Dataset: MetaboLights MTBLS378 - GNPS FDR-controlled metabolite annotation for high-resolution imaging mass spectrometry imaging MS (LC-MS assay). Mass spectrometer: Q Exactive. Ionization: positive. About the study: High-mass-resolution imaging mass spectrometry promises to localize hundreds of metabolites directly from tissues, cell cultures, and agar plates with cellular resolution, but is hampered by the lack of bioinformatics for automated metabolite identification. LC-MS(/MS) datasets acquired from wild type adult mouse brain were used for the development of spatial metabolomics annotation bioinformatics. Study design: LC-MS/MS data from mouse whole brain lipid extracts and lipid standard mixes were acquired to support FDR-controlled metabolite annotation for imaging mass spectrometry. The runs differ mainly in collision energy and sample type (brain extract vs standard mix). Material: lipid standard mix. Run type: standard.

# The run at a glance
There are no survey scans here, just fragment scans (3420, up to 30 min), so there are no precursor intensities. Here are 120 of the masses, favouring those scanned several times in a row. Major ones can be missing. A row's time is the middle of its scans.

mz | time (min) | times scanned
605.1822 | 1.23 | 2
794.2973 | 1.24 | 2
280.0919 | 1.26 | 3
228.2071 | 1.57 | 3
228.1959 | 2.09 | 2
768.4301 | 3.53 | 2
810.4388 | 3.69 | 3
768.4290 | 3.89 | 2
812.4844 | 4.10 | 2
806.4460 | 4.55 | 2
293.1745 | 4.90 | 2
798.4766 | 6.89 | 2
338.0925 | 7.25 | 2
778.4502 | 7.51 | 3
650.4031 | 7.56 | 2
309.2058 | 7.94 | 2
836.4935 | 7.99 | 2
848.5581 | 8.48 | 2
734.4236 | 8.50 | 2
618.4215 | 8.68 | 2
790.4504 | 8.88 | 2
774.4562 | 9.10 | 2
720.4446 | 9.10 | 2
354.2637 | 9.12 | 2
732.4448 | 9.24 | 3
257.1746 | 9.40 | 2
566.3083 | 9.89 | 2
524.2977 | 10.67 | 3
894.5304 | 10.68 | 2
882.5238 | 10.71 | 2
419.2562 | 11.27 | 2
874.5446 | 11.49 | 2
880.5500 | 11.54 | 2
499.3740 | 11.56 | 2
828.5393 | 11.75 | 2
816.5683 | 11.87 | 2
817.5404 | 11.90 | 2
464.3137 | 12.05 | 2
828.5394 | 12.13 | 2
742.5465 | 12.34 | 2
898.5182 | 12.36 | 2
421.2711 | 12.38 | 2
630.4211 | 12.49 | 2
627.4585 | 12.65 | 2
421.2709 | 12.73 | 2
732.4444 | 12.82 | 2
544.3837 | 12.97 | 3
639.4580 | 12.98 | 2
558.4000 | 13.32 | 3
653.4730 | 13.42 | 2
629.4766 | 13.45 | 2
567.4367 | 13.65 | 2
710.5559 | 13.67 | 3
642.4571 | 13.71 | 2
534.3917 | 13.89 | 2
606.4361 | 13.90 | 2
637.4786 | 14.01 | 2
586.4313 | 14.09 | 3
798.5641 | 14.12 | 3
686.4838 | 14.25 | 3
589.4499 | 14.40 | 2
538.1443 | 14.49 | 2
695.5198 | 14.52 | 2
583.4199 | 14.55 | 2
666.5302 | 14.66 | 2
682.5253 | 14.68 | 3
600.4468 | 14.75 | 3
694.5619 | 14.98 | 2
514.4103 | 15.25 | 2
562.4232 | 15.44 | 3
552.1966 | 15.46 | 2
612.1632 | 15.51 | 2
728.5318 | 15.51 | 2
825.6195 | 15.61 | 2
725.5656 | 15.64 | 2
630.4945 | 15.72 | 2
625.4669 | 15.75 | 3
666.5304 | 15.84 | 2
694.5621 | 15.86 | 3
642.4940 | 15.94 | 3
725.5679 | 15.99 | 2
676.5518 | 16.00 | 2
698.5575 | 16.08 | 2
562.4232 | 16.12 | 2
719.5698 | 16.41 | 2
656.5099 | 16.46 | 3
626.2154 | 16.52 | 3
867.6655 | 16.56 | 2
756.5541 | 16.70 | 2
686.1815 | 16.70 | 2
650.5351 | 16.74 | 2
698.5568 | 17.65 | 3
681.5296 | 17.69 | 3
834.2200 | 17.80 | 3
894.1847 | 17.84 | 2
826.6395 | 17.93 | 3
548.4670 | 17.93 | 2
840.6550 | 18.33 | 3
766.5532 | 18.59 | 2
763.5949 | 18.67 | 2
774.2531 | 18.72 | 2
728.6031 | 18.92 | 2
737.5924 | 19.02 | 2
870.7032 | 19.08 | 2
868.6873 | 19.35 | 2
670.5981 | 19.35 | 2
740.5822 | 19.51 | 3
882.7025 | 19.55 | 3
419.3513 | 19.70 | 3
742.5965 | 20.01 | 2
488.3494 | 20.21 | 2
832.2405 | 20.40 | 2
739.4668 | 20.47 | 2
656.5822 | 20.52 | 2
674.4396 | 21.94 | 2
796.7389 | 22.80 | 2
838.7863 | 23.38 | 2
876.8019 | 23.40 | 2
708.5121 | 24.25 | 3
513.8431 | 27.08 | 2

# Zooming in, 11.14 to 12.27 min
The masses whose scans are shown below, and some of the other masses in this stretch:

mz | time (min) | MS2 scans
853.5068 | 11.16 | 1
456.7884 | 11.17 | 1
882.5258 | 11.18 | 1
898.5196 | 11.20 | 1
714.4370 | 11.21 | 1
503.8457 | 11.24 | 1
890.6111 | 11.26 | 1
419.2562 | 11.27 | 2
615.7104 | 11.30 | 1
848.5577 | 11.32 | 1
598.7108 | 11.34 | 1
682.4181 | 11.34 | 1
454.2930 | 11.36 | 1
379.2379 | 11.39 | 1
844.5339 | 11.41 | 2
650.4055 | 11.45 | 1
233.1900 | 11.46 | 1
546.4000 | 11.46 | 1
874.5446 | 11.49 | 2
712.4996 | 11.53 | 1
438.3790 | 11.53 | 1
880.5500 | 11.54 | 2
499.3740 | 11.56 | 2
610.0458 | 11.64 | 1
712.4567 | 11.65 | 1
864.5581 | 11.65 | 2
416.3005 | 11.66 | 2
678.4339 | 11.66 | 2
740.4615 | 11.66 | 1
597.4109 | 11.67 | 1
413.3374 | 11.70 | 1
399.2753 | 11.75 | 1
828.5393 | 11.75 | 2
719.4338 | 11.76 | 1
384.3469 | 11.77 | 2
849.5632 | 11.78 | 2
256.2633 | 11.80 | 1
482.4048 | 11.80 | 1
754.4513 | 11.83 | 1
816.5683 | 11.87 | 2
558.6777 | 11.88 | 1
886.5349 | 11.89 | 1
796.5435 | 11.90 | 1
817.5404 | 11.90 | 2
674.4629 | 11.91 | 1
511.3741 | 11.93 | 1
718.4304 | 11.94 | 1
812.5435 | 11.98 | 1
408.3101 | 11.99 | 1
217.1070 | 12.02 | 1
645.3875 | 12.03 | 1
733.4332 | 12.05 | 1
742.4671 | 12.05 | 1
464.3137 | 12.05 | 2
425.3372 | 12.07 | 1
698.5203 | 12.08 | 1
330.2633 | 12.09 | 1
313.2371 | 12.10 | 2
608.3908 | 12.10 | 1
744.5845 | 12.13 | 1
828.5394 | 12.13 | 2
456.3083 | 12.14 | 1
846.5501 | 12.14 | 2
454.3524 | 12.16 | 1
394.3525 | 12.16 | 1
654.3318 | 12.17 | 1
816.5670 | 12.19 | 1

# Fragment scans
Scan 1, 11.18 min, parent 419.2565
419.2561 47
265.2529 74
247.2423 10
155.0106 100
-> Ion formula probably C21H40O6P+. (p = 0.76). Class: Glycerophospholipids.
Annotated peaks:
  155.0106: C3H8O5P+
  247.2423: C18H31+
  265.2529: C18H33O+
  419.2561: C21H40O6P+ precursor

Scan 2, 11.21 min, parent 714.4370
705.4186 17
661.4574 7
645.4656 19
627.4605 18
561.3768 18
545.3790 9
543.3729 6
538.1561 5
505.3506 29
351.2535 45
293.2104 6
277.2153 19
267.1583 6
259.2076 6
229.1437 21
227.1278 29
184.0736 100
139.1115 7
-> Probably PS 31:4, C37H64NO10P, as [M+H]+. (p = 0.71).
Annotated peaks:
  139.1115: C9H15O+
  227.1278: C12H19O4+
  229.1437: C12H21O4+
  267.1583: C15H23O4+
  277.2153: C18H29O2+
  293.2104: C18H29O3+
  351.2535: C21H35O4+

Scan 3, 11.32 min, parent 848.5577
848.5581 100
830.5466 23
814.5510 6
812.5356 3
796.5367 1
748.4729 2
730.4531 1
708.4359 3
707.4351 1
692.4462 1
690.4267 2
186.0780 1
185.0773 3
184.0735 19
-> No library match. No formula scored well. Losses from the precursor: H2O to 830.5466, 2 H2O to 812.5356.

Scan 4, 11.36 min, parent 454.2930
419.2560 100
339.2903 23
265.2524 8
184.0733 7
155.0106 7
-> [M+NH4]+ of LPA 18:1, C21H41O7P. (p = 0.99).
Annotated peaks:
  155.0106: C3H8O5P+
  265.2524: C18H33O+
  419.2560: C21H40O6P+ (loss of H2O + NH3)

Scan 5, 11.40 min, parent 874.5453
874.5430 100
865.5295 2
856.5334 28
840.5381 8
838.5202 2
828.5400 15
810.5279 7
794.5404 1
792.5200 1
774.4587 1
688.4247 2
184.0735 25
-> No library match. No formula scored well. Losses from the precursor: H2O to 856.5334, CH2O2 + H2O to 810.5279.

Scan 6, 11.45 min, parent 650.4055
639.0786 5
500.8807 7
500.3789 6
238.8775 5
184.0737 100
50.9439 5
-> Ion formula probably C32H61NO10P+. (p = 0.79) Class: Glycerophospholipids.

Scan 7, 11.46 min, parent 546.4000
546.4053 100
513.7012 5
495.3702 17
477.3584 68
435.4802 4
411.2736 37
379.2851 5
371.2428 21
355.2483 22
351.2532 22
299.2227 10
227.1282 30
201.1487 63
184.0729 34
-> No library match. Tentative formulas, best first: C29H56NO8+ 0.10.

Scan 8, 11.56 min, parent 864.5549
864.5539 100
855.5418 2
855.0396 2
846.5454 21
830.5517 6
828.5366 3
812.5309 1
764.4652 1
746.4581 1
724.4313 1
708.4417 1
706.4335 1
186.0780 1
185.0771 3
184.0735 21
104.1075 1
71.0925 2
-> The ion is best explained as C51H79NO8P+.
Annotated peaks:
  104.1075: C5H14NO+
  708.4417: C42H63NO6P+
  724.4313: C42H63NO7P+
  746.4581: C45H65NO6P+
  764.4652: C45H67NO7P+
  828.5366: C51H75NO6P+ (loss of 2 H2O)
  846.5454: C51H77NO7P+ (loss of H2O)
  864.5539: C51H79NO8P+ precursor

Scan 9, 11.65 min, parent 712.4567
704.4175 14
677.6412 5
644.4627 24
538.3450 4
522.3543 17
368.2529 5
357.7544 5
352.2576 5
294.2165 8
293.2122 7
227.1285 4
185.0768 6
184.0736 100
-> Ion formula probably C38H67NO9P+. (p = 0.55).
Annotated peaks:
  227.1285: C12H19O4+
  293.2122: C18H29O3+
  522.3543: C26H53NO7P+

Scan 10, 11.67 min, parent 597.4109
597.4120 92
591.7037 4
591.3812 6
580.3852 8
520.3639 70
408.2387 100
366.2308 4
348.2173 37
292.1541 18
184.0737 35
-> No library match. Tentative formulas, best first: C32H57N2O8+ 0.25.

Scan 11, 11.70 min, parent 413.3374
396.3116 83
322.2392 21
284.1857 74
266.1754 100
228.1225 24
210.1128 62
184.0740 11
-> Likely formula C23H41NO4 ([M+NH4]+, ion C23H45N2O4+). (p = 0.76).
Annotated peaks:
  210.1128: C11H16NO3+
  228.1225: C11H18NO4+
  284.1857: C15H26NO4+
  396.3116: C23H42NO4+ (loss of NH3)

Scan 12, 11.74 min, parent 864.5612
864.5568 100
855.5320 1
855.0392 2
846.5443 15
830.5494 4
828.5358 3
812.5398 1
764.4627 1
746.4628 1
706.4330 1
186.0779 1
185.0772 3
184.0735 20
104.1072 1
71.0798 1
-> Formula only (level 4): ion C51H79NO8P+; adduct uncertain.
Annotated peaks:
  104.1072: C5H14NO+
  764.4627: C45H67NO7P+
  828.5358: C51H75NO6P+ (loss of 2 H2O)
  846.5443: C51H77NO7P+ (loss of H2O)
  864.5568: C51H79NO8P+ precursor

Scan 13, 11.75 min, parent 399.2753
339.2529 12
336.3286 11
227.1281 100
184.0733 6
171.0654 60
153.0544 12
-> Ion formula probably C22H39O6+. (p = 0.61).
Annotated peaks:
  153.0544: C8H9O3+
  171.0654: C8H11O4+
  227.1281: C12H19O4+
  339.2529: C20H35O4+ (loss of C2H4O2)

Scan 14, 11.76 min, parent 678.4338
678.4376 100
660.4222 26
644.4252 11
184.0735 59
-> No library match. Tentative formulas, best first: C34H61N3NaO9+ 0.34; C36H60N3O9+ 0.11. Losses from the precursor: H2O to 660.4222.

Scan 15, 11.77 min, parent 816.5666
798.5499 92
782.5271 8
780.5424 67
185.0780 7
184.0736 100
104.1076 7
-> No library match. No formula scored well. Losses from the precursor: 2 H2O to 780.5424. Low-mass fragments fit 104.1076 C5H14NO+.

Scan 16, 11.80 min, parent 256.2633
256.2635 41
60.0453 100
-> Ion formula probably C16H34NO+. This scan alone may not settle the call. (p = 0.59).
Annotated peaks:
  60.0453: C2H6NO+
  256.2635: C16H34NO+ precursor
Structure candidates for C16H33NO [M+H]+, most likely first:
  32% N-tetradecylacetamide, CCCCCCCCCCCCCCNC(C)=O
  68% something else

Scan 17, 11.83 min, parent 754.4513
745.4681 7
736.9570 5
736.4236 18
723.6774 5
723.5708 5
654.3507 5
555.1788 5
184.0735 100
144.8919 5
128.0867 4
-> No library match. Tentative formulas, best first: C50H60NO5+ 0.08.

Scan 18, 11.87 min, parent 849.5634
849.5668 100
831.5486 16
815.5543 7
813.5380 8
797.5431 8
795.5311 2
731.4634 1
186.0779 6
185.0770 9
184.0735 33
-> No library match. No formula scored well. Losses from the precursor: H2O to 831.5486, 2 H2O to 813.5380.

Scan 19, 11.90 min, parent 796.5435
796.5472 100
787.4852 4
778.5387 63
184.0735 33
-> Ion formula probably C44H77NO9P+. What was isolated is the M+2 isotope of that ion.

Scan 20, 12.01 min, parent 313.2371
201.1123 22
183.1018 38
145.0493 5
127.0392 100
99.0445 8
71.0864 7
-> Likely formula C18H32O4 ([M+H]+, ion C18H33O4+). (p = 0.91). Class: Fatty Acyls.
Annotated peaks:
  71.0864: C5H11+
  99.0445: C5H7O2+
  127.0392: C6H7O3+
  145.0493: C6H9O4+
  183.1018: C10H15O3+
  201.1123: C10H17O4+

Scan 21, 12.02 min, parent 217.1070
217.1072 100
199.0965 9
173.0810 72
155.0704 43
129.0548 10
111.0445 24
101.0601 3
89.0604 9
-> [M+H]+ of C10H16O5; best candidate, uncertain: Lactone G (AA-DEG), O=C1CCCCC(=O)OCCOCCO1. (p = 0.62).
Annotated peaks:
  89.0604: C4H9O2+
  101.0601: C5H9O2+
  111.0445: C6H7O2+
  129.0548: C6H9O3+ (loss of C4H8O2)
  155.0704: C8H11O3+ (loss of C2H6O2)
  173.0810: C8H13O4+ (loss of C2H4O)
  199.0965: C10H15O4+ (loss of H2O)
  217.1072: C10H17O5+ precursor
Structure candidates for C10H16O5 [M+H]+, most likely first:
  62% Lactone G (AA-DEG), O=C1CCCCC(=O)OCCOCCO1
  38% something else

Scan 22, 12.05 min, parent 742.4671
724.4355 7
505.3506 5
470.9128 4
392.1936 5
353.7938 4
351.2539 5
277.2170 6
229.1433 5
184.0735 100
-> Likely formula C39H68NO10P ([M+H]+, ion C39H69NO10P+). (p = 0.72). Class: Glycerophospholipids.
Annotated peaks:
  229.1433: C12H21O4+
  277.2170: C18H29O2+
  351.2539: C21H35O4+

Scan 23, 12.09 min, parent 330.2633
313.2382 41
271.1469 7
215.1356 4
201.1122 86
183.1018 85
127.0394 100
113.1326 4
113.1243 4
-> Elutes with scan 20, and the two masses fit one molecule, C18H32O4, as [M+H]+ there and [M+NH4]+ here. That would make the ion C18H36NO4+.
Annotated peaks:
  113.1326: C8H17+
  127.0394: C6H7O3+
  201.1122: C10H17O4+
  313.2382: C18H33O4+ (loss of NH3)

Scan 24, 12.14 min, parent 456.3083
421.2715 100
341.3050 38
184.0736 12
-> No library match. Tentative formulas, best first: C23H42N3O6+ 0.23.

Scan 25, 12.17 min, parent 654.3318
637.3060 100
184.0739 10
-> Ion formula probably C37H44N5O6+.

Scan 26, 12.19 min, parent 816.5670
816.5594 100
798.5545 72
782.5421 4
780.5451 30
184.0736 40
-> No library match. No formula scored well. Losses from the precursor: H2O to 798.5545, 2 H2O to 780.5451.

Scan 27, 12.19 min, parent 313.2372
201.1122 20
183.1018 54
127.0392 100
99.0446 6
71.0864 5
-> Likely formula C18H32O4 ([M+H]+, ion C18H33O4+). (p = 0.91).
Annotated peaks:
  71.0864: C5H11+
  99.0446: C5H7O2+
  127.0392: C6H7O3+
  183.1018: C10H15O3+
  201.1122: C10H17O4+

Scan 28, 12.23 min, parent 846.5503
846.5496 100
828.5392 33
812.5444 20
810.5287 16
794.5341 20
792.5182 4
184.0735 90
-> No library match. No formula scored well. Losses from the precursor: H2O to 828.5392, 2 H2O to 810.5287.

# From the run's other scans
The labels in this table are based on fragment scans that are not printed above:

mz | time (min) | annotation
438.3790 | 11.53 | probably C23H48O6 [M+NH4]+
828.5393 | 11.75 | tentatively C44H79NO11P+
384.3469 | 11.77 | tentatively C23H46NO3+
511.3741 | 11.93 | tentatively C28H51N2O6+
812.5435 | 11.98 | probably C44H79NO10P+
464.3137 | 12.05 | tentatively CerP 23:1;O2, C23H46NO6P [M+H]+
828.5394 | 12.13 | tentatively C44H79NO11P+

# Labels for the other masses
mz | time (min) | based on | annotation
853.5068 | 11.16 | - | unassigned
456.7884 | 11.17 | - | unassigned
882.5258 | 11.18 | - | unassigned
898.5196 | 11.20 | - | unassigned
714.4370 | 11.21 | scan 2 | likely PS 31:4, C37H64NO10P [M+H]+
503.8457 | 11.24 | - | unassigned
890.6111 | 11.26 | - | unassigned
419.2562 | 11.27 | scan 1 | tentatively C21H40O6P+
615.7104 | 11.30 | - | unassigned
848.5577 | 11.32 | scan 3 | unassigned
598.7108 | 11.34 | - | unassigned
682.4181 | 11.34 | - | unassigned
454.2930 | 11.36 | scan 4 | LPA 18:1, C21H41O7P [M+NH4]+
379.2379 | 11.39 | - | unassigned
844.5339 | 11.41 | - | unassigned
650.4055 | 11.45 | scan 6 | tentatively C32H61NO10P+
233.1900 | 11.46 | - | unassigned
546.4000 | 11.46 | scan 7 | unassigned
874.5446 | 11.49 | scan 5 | unassigned
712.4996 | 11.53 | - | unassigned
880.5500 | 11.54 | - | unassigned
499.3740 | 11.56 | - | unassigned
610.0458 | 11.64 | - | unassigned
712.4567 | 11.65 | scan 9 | tentatively C38H67NO9P+
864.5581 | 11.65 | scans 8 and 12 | C51H79NO8P+
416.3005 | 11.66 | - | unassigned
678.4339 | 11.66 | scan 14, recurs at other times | unassigned (perhaps background, or a peak's tail)
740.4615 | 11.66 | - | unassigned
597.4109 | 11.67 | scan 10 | unassigned
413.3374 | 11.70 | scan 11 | probably C23H41NO4 [M+NH4]+
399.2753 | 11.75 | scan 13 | tentatively C22H39O6+
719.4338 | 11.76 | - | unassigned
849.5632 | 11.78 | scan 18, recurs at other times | unassigned (perhaps background, or a peak's tail)
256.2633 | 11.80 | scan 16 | tentatively C16H34NO+
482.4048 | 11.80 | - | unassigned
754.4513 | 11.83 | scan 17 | unassigned
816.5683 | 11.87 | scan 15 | unassigned
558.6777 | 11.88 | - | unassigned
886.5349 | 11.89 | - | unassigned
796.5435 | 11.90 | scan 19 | perhaps an isotope peak of C44H77NO9P+
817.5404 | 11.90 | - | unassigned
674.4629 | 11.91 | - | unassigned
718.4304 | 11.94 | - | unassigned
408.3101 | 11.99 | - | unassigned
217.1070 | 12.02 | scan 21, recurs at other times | tentatively Lactone G (AA-DEG), C10H16O5 [M+H]+, usually a lab contaminant (perhaps background, or a peak's tail)
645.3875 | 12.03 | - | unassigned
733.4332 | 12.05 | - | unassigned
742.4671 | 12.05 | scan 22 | probably C39H68NO10P [M+H]+
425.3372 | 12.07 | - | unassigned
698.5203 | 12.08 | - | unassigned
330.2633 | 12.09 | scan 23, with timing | probably [M+NH4]+ of the molecule that gives 313.2371 (C18H32O4)
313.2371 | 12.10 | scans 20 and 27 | probably C18H32O4 [M+H]+
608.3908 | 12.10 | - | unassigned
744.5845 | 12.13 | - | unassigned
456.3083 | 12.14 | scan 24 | unassigned
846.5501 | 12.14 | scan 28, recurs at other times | unassigned (perhaps background, or a peak's tail)
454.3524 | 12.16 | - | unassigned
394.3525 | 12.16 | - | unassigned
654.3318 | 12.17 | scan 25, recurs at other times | tentatively C37H44N5O6+ (perhaps background, or a peak's tail)
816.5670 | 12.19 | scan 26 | unassigned

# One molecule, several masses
- At 12.10 min, 2 masses probably come from one molecule, C18H32O4: 313.2371 [M+H]+ and 330.2633 [M+NH4]+.